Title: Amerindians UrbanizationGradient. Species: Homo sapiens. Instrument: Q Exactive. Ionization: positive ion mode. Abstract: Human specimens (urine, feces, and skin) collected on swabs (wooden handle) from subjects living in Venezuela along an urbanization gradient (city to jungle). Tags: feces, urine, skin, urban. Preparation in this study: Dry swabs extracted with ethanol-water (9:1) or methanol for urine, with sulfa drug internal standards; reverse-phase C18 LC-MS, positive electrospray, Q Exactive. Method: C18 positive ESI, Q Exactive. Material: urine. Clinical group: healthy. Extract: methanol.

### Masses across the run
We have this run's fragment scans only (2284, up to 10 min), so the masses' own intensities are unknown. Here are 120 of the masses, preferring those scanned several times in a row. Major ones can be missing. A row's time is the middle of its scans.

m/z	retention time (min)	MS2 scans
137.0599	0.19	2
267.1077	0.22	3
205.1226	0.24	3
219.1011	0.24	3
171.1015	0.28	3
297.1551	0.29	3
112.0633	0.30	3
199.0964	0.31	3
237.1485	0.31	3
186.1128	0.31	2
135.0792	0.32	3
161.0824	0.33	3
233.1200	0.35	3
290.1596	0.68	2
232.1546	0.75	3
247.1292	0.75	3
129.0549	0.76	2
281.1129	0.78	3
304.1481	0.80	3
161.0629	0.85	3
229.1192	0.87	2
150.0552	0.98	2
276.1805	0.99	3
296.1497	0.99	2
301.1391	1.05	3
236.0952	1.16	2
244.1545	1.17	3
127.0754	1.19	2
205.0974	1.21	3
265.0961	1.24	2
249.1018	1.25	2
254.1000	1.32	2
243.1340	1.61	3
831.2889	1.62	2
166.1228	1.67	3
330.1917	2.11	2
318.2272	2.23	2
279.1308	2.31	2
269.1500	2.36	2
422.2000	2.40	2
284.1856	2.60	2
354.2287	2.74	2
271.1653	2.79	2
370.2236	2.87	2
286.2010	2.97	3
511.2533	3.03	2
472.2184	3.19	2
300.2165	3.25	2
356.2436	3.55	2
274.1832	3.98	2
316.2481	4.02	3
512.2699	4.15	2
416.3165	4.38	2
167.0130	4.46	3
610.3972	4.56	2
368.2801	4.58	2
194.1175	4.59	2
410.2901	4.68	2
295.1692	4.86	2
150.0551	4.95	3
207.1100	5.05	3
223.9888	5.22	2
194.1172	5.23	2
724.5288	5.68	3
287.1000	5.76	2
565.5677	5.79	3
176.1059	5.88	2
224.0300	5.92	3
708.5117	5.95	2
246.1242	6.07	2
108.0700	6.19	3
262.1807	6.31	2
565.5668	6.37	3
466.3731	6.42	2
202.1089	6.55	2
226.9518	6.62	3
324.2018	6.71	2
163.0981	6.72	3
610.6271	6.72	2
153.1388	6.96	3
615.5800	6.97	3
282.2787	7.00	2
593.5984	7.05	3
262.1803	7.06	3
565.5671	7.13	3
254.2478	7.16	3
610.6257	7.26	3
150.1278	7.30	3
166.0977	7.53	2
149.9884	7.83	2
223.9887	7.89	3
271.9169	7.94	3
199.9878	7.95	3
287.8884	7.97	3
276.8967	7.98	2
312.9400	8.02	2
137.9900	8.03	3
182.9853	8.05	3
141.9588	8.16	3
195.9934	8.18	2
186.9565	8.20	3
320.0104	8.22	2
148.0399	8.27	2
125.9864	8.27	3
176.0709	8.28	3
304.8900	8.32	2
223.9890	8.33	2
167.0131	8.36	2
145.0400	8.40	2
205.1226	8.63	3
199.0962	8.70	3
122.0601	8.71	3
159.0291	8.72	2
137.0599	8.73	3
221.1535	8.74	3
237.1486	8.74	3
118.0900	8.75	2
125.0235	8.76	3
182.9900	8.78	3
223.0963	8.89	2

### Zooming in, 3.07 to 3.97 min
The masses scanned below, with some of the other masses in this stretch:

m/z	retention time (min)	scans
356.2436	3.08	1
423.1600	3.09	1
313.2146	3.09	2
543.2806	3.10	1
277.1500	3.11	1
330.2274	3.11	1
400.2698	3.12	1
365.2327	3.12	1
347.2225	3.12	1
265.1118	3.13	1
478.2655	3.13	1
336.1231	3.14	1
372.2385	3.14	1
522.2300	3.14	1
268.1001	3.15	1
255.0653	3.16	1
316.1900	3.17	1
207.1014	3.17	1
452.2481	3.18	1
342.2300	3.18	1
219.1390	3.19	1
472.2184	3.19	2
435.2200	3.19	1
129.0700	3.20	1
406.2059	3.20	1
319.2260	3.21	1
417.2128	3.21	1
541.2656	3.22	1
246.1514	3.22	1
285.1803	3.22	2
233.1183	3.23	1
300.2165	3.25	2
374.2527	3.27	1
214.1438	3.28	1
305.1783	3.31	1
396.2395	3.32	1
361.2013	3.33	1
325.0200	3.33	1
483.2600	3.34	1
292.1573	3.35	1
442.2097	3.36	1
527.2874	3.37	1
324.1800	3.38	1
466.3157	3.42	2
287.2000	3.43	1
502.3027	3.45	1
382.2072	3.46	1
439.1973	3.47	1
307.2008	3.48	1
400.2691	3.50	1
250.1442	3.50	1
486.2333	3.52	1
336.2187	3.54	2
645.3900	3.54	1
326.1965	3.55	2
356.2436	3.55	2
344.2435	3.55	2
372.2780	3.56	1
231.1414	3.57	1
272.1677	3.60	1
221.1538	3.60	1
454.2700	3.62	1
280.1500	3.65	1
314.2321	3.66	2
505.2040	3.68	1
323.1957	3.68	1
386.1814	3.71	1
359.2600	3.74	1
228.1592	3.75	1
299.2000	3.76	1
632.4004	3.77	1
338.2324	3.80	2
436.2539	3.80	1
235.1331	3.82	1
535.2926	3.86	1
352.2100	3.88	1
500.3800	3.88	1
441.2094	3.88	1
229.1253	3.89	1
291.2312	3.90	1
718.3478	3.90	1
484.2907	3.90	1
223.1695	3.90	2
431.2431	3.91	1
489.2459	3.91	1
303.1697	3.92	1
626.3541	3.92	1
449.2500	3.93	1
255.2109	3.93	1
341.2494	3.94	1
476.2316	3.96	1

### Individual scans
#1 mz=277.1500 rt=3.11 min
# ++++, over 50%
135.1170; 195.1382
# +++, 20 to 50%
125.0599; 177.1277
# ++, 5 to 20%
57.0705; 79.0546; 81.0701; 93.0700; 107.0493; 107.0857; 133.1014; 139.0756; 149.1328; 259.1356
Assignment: Small ions: 57.0705 C4H9+.

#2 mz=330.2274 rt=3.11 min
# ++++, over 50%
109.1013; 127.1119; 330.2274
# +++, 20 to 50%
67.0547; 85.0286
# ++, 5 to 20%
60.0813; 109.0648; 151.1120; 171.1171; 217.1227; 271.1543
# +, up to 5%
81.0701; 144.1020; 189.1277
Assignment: Likely formula C17H31NO5 ([M+H]+, ion C17H32NO5+).
Peak formulas, by exact mass:
- 330.2274: precursor
- 271.1543: C14H23O5+
- 217.1227: C14H17O2+
- 171.1171: C13H15+
- 151.1120: C10H15O+
- 144.1020: C7H14NO2+
- 127.1119: C8H15O+
- 109.1013: C8H13+
- 109.0648: C7H9O+
- 85.0286: C4H5O2+
- 81.0701: C6H9+
- 67.0547: C5H7+
- 60.0813: C3H10N+

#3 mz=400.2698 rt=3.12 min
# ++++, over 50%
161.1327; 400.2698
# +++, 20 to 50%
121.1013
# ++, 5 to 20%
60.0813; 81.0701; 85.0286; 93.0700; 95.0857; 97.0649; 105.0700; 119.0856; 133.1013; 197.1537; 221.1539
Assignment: Tentatively the lipid CAR 14:2;O2 (C21H37NO6, [M+H]+).
Peak formulas, by exact mass:
- 400.2698: precursor
- 221.1539: C14H21O2+
- 197.1537: C12H21O2+
- 161.1327: C12H17+
- 133.1013: C10H13+
- 121.1013: C9H13+
- 119.0856: C9H11+
- 105.0700: C8H9+
- 97.0649: C6H9O+
- 95.0857: C7H11+
- 93.0700: C7H9+
- 85.0286: C4H5O2+
- 81.0701: C6H9+
- 60.0813: C3H10N+

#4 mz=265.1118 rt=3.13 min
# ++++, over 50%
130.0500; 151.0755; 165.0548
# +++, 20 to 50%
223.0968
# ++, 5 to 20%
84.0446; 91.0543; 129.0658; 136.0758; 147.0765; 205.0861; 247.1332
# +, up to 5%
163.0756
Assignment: Tentative composition C11H21O5S+. Another ion of the same compound would help confirm this.
Peak formulas, by exact mass:
- 165.0548: C9H9O3+
- 163.0756: C10H11O2+
- 151.0755: C9H11O2+
- 91.0543: C7H7+

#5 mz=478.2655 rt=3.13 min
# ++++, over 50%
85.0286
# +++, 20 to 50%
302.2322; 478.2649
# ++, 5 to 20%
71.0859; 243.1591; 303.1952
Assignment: Tentative composition C22H40NO10+.
Peak formulas, by exact mass:
- 478.2649: precursor
- 303.1952: C19H27O3+
- 302.2322: C16H32NO4+
- 243.1591: C13H23O4+
- 85.0286: C4H5O2+
- 71.0859: C5H11+

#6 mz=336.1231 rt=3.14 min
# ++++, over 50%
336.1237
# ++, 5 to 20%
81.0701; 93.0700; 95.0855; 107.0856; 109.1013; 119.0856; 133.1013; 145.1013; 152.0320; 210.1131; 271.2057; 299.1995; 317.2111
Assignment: Likely formula C15H23NO4S ([M+Na]+, ion C15H23NNaO4S+). Another ion of the same compound would help confirm this.
Peak formulas, by exact mass:
- 336.1237: precursor
- 210.1131: C11H16NO3+
- 152.0320: C5H7NNaO3+
- 145.1013: C11H13+
- 133.1013: C10H13+
- 119.0856: C9H11+
- 109.1013: C8H13+
- 107.0856: C8H11+
- 95.0855: C7H11+
- 93.0700: C7H9+
- 81.0701: C6H9+

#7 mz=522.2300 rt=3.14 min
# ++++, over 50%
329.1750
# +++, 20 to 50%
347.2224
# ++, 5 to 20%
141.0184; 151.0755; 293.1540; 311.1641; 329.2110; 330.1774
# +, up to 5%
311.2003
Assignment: Formula candidates: C21H36N3O12+ 0.17.

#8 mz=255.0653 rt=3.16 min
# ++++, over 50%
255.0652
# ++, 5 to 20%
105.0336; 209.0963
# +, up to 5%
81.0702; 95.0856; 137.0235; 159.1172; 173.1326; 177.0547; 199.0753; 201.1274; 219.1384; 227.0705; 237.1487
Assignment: Tentative composition C15H11O4+.

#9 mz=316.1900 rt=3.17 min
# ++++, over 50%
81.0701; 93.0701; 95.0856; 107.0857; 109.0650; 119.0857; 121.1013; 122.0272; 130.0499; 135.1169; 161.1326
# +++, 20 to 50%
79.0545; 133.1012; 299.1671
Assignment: Formula candidates: C19H26NO3+ 0.80. Assuming C19H26NO3+: assigned ions: 161.1326 C12H17+, 135.1169 C10H15+, 133.1012 C10H13+, 130.0499 C5H8NO3+, 121.1013 C9H13+, 119.0857 C9H11+, 109.0650 C7H9O+, 107.0857 C8H11+, 95.0856 C7H11+, 93.0701 C7H9+, 81.0701 C6H9+, 79.0545 C6H7+.

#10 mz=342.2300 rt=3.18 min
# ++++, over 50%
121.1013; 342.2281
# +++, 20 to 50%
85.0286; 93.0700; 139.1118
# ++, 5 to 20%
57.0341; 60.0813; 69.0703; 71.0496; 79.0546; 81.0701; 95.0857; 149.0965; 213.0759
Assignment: Small ions: 149.0965 C10H13O+, 121.1013 C9H13+, 95.0857 C7H11+, 93.0700 C7H9+, 85.0286 C4H5O2+, 81.0701 C6H9+, 79.0546 C6H7+, 71.0496 C4H7O+, 69.0703 C5H9+, 60.0813 C3H10N+, 57.0341 C3H5O+. Commonly read as 85.0286 (the acylcarnitine marker), though other structures fit.

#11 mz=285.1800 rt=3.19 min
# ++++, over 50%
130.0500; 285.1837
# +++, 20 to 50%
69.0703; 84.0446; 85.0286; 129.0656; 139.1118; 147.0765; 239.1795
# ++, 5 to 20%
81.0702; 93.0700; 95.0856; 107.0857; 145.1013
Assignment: Small ions: 147.0765 C5H11N2O3+, 130.0500 C5H8NO3+, 129.0656 C5H9N2O2+, 107.0857 C8H11+, 95.0856 C7H11+, 93.0700 C7H9+, 85.0286 C4H5O2+, 84.0446 C4H6NO+, 81.0702 C6H9+, 69.0703 C5H9+. Commonly read as 84.0446 (glutamate or glutamine fragment), though other structures fit.

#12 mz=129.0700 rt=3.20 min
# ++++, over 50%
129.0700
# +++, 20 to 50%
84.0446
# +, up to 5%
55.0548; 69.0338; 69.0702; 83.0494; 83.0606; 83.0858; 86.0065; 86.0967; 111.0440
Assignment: Tentative composition C10H9+.

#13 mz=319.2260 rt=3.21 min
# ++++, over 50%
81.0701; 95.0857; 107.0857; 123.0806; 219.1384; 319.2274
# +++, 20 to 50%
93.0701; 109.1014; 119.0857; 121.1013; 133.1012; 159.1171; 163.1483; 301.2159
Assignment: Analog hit: FA 18:3 | [M+H-H2O]+ | delta +58.0055 | +C2H2O2. 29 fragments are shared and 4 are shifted. That gives C20H31O3+. The scaffold is a hypothesis.
Peak formulas, by exact mass:
- 319.2274: precursor
- 301.2159: C20H29O2+
- 219.1384: C14H19O2+
- 163.1483: C12H19+
- 159.1171: C12H15+
- 133.1012: C10H13+
- 123.0806: C8H11O+
- 121.1013: C9H13+
- 119.0857: C9H11+
- 109.1014: C8H13+
- 107.0857: C8H11+
- 95.0857: C7H11+
- 93.0701: C7H9+
- 81.0701: C6H9+

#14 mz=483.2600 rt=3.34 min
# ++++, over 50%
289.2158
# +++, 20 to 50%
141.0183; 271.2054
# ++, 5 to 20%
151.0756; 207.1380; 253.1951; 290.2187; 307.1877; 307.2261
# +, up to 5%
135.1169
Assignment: Tentative composition C25H39O9+.
Structure candidates for C25H38O9 [M+H]+, most likely first:
- 11-beta-hydroxyandrosterone-3-glucuronide, CC12CC(O)C3C(CCC4CC(OC5OC(C(=O)O)C(O)C(O)C5O)CCC43C)C1CCC2=O, p=40%
- other, p=60%
Peak formulas, by exact mass:
- 307.2261: C19H31O3+
- 289.2158: C19H29O2+
- 271.2054: C19H27O+
- 253.1951: C19H25+
- 207.1380: C13H19O2+
- 151.0756: C9H11O2+
- 141.0183: C6H5O4+
- 135.1169: C10H15+

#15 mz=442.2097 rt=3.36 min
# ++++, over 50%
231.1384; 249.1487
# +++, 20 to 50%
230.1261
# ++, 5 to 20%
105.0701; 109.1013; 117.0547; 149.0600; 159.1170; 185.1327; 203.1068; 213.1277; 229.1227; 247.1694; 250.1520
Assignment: Likely formula C21H28O9 ([M+NH4]+, ion C21H32NO9+).
Peak formulas, by exact mass:
- 249.1487: C15H21O3+
- 247.1694: C16H23O2+
- 231.1384: C15H19O2+
- 229.1227: C15H17O2+
- 213.1277: C15H17O+
- 203.1068: C13H15O2+
- 185.1327: C14H17+
- 159.1170: C12H15+
- 149.0600: C9H9O2+
- 117.0547: C5H9O3+
- 109.1013: C8H13+
- 105.0701: C8H9+

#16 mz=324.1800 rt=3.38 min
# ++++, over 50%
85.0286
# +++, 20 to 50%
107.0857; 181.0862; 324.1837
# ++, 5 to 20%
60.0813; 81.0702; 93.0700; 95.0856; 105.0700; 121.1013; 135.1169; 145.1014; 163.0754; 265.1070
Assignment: Likely formula C17H25NO5 ([M+H]+, ion C17H26NO5+).
Peak formulas, by exact mass:
- 324.1837: precursor
- 265.1070: C14H17O5+
- 181.0862: C10H13O3+
- 163.0754: C10H11O2+
- 145.1014: C11H13+
- 135.1169: C10H15+
- 121.1013: C9H13+
- 107.0857: C8H11+
- 105.0700: C8H9+
- 95.0856: C7H11+
- 93.0700: C7H9+
- 85.0286: C4H5O2+
- 81.0702: C6H9+
- 60.0813: C3H10N+

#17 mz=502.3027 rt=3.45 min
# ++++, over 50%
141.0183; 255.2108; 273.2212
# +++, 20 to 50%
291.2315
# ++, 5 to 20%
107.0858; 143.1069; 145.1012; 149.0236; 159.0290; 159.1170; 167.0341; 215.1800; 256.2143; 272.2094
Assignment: Likely formula C25H40O9 ([M+NH4]+, ion C25H44NO9+). Class: Steroids and steroid derivatives.
Peak formulas, by exact mass:
- 291.2315: C19H31O2+
- 273.2212: C19H29O+
- 255.2108: C19H27+
- 215.1800: C16H23+
- 167.0341: C8H7O4+
- 159.1170: C12H15+
- 159.0290: C6H7O5+
- 149.0236: C8H5O3+
- 145.1012: C11H13+
- 143.1069: C8H15O2+
- 141.0183: C6H5O4+
- 107.0858: C8H11+

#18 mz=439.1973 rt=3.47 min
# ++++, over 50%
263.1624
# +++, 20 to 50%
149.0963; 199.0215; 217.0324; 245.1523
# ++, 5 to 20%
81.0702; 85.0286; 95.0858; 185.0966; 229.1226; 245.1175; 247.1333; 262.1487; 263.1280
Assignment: Likely formula C20H32O9 ([M+Na]+, ion C20H32NaO9+).
Peak formulas, by exact mass:
- 263.1624: C14H24NaO3+
- 263.1280: C15H19O4+
- 247.1333: C15H19O3+
- 245.1523: C14H22NaO2+
- 229.1226: C15H17O2+
- 217.0324: C6H10NaO7+
- 199.0215: C6H8NaO6+
- 185.0966: C13H13O+
- 149.0963: C10H13O+
- 95.0858: C7H11+
- 85.0286: C4H5O2+
- 81.0702: C6H9+

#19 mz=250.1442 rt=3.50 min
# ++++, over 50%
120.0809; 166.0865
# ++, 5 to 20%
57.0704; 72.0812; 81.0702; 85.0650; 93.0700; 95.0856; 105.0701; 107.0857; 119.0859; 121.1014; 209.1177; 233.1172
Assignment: Ion formula C14H20NO3+; adduct and structure open. Class: Carboxylic acids and derivatives.
Peak formulas, by exact mass:
- 233.1172: C14H17O3+
- 209.1177: C12H17O3+
- 166.0865: C9H12NO2+
- 121.1014: C9H13+
- 120.0809: C8H10N+
- 119.0859: C9H11+
- 107.0857: C8H11+
- 105.0701: C8H9+
- 95.0856: C7H11+
- 93.0700: C7H9+
- 85.0650: C5H9O+
- 81.0702: C6H9+
- 72.0812: C4H10N+
- 57.0704: C4H9+

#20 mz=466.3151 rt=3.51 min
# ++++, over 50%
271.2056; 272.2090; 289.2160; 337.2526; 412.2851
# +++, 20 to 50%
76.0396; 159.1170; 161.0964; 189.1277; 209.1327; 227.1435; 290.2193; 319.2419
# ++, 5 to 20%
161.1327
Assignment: Ion formula C26H44NO6+; adduct and structure open. Class: Steroids and steroid derivatives.
Peak formulas, by exact mass:
- 412.2851: C26H38NO3+
- 337.2526: C24H33O+
- 319.2419: C24H31+
- 289.2160: C19H29O2+
- 271.2056: C19H27O+
- 227.1435: C16H19O+
- 209.1327: C16H17+
- 189.1277: C13H17O+
- 161.1327: C12H17+
- 161.0964: C11H13O+
- 159.1170: C12H15+
- 76.0396: C2H6NO2+

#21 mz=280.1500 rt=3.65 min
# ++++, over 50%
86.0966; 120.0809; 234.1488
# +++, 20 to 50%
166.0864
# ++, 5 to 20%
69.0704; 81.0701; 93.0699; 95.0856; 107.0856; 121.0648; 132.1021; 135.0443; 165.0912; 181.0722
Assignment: Small ions: 132.1021 C6H14NO2+, 107.0856 C8H11+, 93.0699 C7H9+, 86.0966 C5H12N+, 81.0701 C6H9+, 69.0704 C5H9+. Commonly read as 86.0966 (leucine or isoleucine immonium), though other structures fit.

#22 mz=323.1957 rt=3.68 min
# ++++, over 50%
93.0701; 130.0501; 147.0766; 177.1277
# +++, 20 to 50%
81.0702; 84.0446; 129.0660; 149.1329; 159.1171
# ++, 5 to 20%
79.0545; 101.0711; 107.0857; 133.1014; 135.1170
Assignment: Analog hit: FA 10:2 amide of glutamine | [M+H]+ | delta +26.0157 | +C2H2. (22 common, 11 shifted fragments) Formula C17H26N2O4, [M+H]+. Most simply C2H2 more (two carbons and a double bond), position undetermined. The link is tentative.
Peak formulas, by exact mass:
- 177.1277: C12H17O+
- 159.1171: C12H15+
- 149.1329: C11H17+
- 147.0766: C5H11N2O3+
- 135.1170: C10H15+
- 133.1014: C10H13+
- 130.0501: C5H8NO3+
- 129.0660: C5H9N2O2+
- 107.0857: C8H11+
- 101.0711: C4H9N2O+
- 93.0701: C7H9+
- 84.0446: C4H6NO+
- 81.0702: C6H9+
- 79.0545: C6H7+

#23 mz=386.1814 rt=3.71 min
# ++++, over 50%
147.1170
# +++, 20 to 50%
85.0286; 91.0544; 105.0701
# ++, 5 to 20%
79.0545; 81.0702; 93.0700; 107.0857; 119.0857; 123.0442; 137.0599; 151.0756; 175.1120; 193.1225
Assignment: Likely formula C18H24O8 ([M+NH4]+, ion C18H28NO8+). Class: Organooxygen compounds.
Peak formulas, by exact mass:
- 193.1225: C12H17O2+
- 175.1120: C12H15O+
- 151.0756: C9H11O2+
- 147.1170: C11H15+
- 137.0599: C8H9O2+
- 123.0442: C7H7O2+
- 119.0857: C9H11+
- 107.0857: C8H11+
- 105.0701: C8H9+
- 93.0700: C7H9+
- 91.0544: C7H7+
- 85.0286: C4H5O2+
- 81.0702: C6H9+
- 79.0545: C6H7+

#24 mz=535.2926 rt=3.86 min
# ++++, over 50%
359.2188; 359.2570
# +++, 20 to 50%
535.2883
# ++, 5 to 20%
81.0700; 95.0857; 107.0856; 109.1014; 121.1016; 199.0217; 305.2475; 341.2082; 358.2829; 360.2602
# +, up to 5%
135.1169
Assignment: Small ions: 121.1016 C9H13+, 109.1014 C8H13+, 107.0856 C8H11+, 95.0857 C7H11+, 81.0700 C6H9+.

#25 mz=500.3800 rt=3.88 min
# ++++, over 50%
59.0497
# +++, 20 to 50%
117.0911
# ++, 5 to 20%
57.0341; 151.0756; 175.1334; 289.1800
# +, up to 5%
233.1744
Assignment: Likely PPG (8), CC(O)COC(C)COC(C)COC(C)COC(C)COC(C)COC(C)COC(C)CO (C24H50O9, [M+NH4]+). Class: Organooxygen compounds.
Structure candidates for C24H50O9 [M+NH4]+, most likely first:
- PPG (8), CC(O)COC(C)COC(C)COC(C)COC(C)COC(C)COC(C)COC(C)CO, p=71%
- CC(O)COC(C)COC(C)COC(C)COCC(C)OCC(C)OCC(C)OCC(C)O, p=6%
- other, p=23%
Peak formulas, by exact mass:
- 233.1744: C12H25O4+
- 175.1334: C9H19O3+
- 151.0756: C9H11O2+
- 117.0911: C6H13O2+
- 59.0497: C3H7O+
- 57.0341: C3H5O+

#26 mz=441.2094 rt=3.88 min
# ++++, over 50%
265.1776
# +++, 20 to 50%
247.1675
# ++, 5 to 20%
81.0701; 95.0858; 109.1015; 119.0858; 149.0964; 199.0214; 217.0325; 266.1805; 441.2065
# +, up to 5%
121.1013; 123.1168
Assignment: Tentative composition C20H34NaO9+. A better scan would help confirm this.
Peak formulas, by exact mass:
- 441.2065: precursor
- 265.1776: C14H26NaO3+
- 247.1675: C14H24NaO2+
- 217.0325: C6H10NaO7+
- 199.0214: C6H8NaO6+
- 149.0964: C10H13O+
- 123.1168: C9H15+
- 121.1013: C9H13+
- 119.0858: C9H11+
- 109.1015: C8H13+
- 95.0858: C7H11+
- 81.0701: C6H9+

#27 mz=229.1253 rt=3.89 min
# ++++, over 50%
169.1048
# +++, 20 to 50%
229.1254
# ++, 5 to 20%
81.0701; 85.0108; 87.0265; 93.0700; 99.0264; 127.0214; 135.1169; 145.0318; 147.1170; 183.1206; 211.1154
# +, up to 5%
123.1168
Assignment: Tentative composition C12H21O2S+.
Peak formulas, by exact mass:
- 229.1254: precursor
- 211.1154: C12H19OS+
- 183.1206: C11H19S+
- 169.1048: C10H17S+
- 147.1170: C11H15+
- 145.0318: C6H9O2S+
- 135.1169: C10H15+
- 127.0214: C6H7OS+
- 123.1168: C9H15+
- 99.0264: C5H7S+
- 93.0700: C7H9+
- 87.0265: C4H7S+
- 85.0108: C4H5S+
- 81.0701: C6H9+

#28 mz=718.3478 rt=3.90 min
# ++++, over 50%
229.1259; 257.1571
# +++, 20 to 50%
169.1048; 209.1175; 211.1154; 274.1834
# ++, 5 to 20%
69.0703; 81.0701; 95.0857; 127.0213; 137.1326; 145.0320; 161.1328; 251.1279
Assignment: Formula candidates: C34H56NO13S+ 0.60. Assuming C34H56NO13S+: fragment formulas: 274.1834 C14H28NO2S+, 257.1571 C14H25O2S+, 251.1279 C14H19O4+, 229.1259 C12H21O2S+, 211.1154 C12H19OS+, 209.1175 C12H17O3+, 169.1048 C10H17S+, 161.1328 C12H17+, 145.0320 C6H9O2S+, 137.1326 C10H17+, 127.0213 C6H7OS+, 95.0857 C7H11+, 81.0701 C6H9+, 69.0703 C5H9+.

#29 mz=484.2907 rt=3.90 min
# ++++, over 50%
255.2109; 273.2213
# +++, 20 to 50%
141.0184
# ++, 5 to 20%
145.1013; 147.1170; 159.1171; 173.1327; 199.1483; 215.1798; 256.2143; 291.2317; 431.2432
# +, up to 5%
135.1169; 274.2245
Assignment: Likely Androsterone glucuronide, CC12CCC3C(CCC4CC(OC5OC(C(=O)O)C(O)C(O)C5O)CCC43C)C1CCC2=O or a close isomer (C25H38O8, [M+NH4]+). Class: Steroids and steroid derivatives.
Peak formulas, by exact mass:
- 431.2432: C25H35O6+
- 291.2317: C19H31O2+
- 273.2213: C19H29O+
- 255.2109: C19H27+
- 215.1798: C16H23+
- 199.1483: C15H19+
- 173.1327: C13H17+
- 159.1171: C12H15+
- 147.1170: C11H15+
- 145.1013: C11H13+
- 141.0184: C6H5O4+
- 135.1169: C10H15+

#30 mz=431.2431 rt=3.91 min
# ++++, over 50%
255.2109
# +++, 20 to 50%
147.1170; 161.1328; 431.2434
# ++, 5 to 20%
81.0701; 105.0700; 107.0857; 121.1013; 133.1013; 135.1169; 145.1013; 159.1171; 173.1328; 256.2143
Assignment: Elutes with scan 29, and the two masses fit one molecule, C25H38O8, as [M+NH4]+ there and [M+H-2H2O]+ here. Likely Androsterone glucuronide, CC12CCC3C(CCC4CC(OC5OC(C(=O)O)C(O)C(O)C5O)CCC43C)C1CCC2=O or a close isomer (C25H38O8, [M+H-2H2O]+). Class: Steroids and steroid derivatives.
Peak formulas, by exact mass:
- 431.2434: precursor
- 255.2109: C19H27+
- 173.1328: C13H17+
- 161.1328: C12H17+
- 159.1171: C12H15+
- 147.1170: C11H15+
- 145.1013: C11H13+
- 135.1169: C10H15+
- 133.1013: C10H13+
- 121.1013: C9H13+
- 107.0857: C8H11+
- 105.0700: C8H9+
- 81.0701: C6H9+

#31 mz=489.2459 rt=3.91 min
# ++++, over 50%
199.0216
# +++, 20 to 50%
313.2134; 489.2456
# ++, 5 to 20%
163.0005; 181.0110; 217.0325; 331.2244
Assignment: Comes out with scan 29, and the two masses fit one molecule, C25H38O8, as [M+NH4]+ there and [M+Na]+ here. Likely Androsterone glucuronide, CC12CCC3C(CCC4CC(OC5OC(C(=O)O)C(O)C(O)C5O)CCC43C)C1CCC2=O or a close isomer (C25H38O8, [M+Na]+). Class: Steroids and steroid derivatives.
Peak formulas, by exact mass:
- 489.2456: precursor
- 331.2244: C19H32NaO3+
- 313.2134: C19H30NaO2+
- 217.0325: C6H10NaO7+
- 199.0216: C6H8NaO6+
- 181.0110: C6H6NaO5+
- 163.0005: C6H4NaO4+

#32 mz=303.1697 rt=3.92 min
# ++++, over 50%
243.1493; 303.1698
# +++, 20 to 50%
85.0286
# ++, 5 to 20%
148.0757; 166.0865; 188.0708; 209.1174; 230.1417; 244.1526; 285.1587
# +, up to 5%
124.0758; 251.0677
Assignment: [M+H]+ of C17H22N2O3; a weak lead is CCC1=C(C)C(=O)NC1=Cc1[nH]c(C)c(CCC(=O)O)c1C or something close to it. Class: Tetrapyrroles and derivatives.
Structure candidates for C17H22N2O3 [M+H]+, most likely first:
- CCC1=C(C)C(=O)NC1=Cc1[nH]c(C)c(CCC(=O)O)c1C, p=29%
- CCC1=C(CC)C(=Cc2[nH]cc(CCC(=O)O)c2C)NC1=O, p=5%
- CCC1=C(C)C(=O)NC1=Cc1cc(C)c(CCCC(=O)O)[nH]1, p=4%
- other, p=62%
Peak formulas, by exact mass:
- 303.1698: precursor
- 243.1493: C15H19N2O+
- 209.1174: C12H17O3+
- 188.0708: C11H10NO2+
- 166.0865: C9H12NO2+
- 148.0757: C9H10NO+
- 124.0758: C7H10NO+
- 85.0286: C4H5O2+

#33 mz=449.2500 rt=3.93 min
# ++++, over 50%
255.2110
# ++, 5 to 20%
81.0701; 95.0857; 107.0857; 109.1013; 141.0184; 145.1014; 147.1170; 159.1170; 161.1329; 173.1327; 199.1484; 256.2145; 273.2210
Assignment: Small ions: 173.1327 C13H17+, 161.1329 C12H17+, 159.1170 C12H15+, 147.1170 C11H15+, 145.1014 C11H13+, 109.1013 C8H13+, 107.0857 C8H11+, 95.0857 C7H11+, 81.0701 C6H9+. Formula candidates: C20H37N2O9+ 0.45.

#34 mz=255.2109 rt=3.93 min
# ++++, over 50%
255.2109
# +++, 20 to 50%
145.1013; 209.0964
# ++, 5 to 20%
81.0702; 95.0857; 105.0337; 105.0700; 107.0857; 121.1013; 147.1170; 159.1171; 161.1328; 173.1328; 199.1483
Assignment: Tentative composition C19H27+.
Structure candidates for C19H30O2 [M+H-2H2O]+, most likely first:
- CC12C=CCC1C1C(O)CC3CC(O)CCC3(C)C1CC2, p=8%
- CC12CCC3C(CCC4CC(O)CCC43C)C1C=CC2O (in silico), p=3%
- other, p=89%
Peak formulas, by exact mass:
- 255.2109: precursor
- 199.1483: C15H19+
- 173.1328: C13H17+
- 161.1328: C12H17+
- 159.1171: C12H15+
- 147.1170: C11H15+
- 145.1013: C11H13+
- 121.1013: C9H13+
- 107.0857: C8H11+
- 105.0700: C8H9+
- 95.0857: C7H11+
- 81.0702: C6H9+

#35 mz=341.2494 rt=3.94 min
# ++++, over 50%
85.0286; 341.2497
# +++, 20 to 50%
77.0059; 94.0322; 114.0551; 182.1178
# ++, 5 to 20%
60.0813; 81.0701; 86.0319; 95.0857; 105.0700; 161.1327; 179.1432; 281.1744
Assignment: Tentative composition C23H33O2+.

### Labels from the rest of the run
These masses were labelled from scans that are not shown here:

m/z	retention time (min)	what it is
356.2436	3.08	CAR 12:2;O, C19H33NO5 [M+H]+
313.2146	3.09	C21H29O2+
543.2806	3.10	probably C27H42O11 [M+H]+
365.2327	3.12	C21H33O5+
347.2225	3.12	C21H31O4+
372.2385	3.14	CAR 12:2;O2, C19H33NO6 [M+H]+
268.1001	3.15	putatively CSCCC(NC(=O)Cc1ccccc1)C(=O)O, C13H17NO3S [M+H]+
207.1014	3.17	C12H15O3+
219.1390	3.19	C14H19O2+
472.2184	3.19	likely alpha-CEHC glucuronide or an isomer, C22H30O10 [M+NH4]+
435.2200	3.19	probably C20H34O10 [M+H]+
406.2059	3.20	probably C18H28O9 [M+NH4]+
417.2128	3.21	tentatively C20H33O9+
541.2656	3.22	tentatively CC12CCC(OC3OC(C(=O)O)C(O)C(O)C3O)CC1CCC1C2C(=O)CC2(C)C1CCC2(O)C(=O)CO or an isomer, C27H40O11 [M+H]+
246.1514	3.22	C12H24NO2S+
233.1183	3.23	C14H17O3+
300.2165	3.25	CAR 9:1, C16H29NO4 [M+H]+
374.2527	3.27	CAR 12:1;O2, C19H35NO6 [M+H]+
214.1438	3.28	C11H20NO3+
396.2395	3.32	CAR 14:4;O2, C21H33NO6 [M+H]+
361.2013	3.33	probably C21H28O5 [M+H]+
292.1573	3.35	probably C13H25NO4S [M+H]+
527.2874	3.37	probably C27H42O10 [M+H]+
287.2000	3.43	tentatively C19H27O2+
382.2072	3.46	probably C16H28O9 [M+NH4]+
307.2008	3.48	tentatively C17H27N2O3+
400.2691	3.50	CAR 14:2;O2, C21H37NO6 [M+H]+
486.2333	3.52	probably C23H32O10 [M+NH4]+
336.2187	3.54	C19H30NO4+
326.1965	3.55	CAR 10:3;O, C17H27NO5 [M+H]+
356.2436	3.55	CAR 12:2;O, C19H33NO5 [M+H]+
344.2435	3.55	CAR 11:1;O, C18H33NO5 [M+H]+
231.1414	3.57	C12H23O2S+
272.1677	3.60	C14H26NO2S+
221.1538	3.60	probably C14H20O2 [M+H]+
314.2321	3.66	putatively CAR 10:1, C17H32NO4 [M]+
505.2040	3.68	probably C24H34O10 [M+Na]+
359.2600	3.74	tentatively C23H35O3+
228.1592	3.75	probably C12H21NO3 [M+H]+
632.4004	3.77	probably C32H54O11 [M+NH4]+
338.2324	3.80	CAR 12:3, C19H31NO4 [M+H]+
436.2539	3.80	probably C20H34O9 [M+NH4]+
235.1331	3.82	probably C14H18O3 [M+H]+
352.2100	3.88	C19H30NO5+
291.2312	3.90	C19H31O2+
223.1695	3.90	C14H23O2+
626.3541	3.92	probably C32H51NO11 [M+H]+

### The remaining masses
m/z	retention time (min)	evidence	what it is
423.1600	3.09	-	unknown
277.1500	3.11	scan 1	unknown
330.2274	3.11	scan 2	probably C17H31NO5 [M+H]+
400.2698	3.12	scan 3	tentatively CAR 14:2;O2, C21H37NO6 [M+H]+
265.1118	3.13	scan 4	tentatively C11H21O5S+
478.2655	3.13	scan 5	tentatively C22H40NO10+
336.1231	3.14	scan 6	probably C15H23NO4S [M+Na]+
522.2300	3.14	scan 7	unknown
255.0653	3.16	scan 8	tentatively C15H11O4+
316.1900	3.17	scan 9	unknown
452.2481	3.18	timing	probably [M+NH4]+ of the molecule that gives 435.2200 (C20H34O10)
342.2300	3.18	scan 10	unknown
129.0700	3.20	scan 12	tentatively C10H9+
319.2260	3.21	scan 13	C20H31O3+
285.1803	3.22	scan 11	unknown
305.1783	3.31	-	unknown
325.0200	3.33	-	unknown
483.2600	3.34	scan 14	tentatively C25H39O9+
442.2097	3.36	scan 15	probably C21H28O9 [M+NH4]+
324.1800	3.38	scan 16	probably C17H25NO5 [M+H]+
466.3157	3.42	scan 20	C26H44NO6+
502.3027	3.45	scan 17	probably C25H40O9 [M+NH4]+
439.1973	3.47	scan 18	probably C20H32O9 [M+Na]+
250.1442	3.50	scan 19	C14H20NO3+
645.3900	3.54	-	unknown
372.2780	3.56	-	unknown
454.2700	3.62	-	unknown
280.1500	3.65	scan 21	unknown
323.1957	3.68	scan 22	probably C17H26N2O4 [M+H]+
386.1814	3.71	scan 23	probably C18H24O8 [M+NH4]+
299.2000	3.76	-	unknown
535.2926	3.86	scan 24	unknown
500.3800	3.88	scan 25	likely PPG (8), C24H50O9 [M+NH4]+, usually a lab contaminant
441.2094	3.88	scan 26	tentatively C20H34NaO9+
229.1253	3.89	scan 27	tentatively C12H21O2S+
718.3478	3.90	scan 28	unknown
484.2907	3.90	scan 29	likely Androsterone glucuronide or an isomer, C25H38O8 [M+NH4]+
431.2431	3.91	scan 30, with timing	probably [M+H-2H2O]+ of the molecule that gives 484.2907 (likely Androsterone glucuronide or an isomer)
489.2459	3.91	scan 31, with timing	probably [M+Na]+ of the molecule that gives 484.2907 (likely Androsterone glucuronide or an isomer)
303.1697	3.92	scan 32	tentatively CCC1=C(C)C(=O)NC1=Cc1[nH]c(C)c(CCC(=O)O)c1C or an isomer, C17H22N2O3 [M+H]+
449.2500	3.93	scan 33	unknown
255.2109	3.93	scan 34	tentatively C19H27+
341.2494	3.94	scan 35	tentatively C23H33O2+
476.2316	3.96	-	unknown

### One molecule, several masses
- At 3.19 min, 2 masses probably come from one molecule, C20H34O10: 435.2200 [M+H]+ and 452.2481 [M+NH4]+.
- At 3.90 min, 3 masses probably come from one molecule, likely Androsterone glucuronide or an isomer (C25H38O8): 484.2907 [M+NH4]+, 489.2459 [M+Na]+ and 431.2431 [M+H-2H2O]+.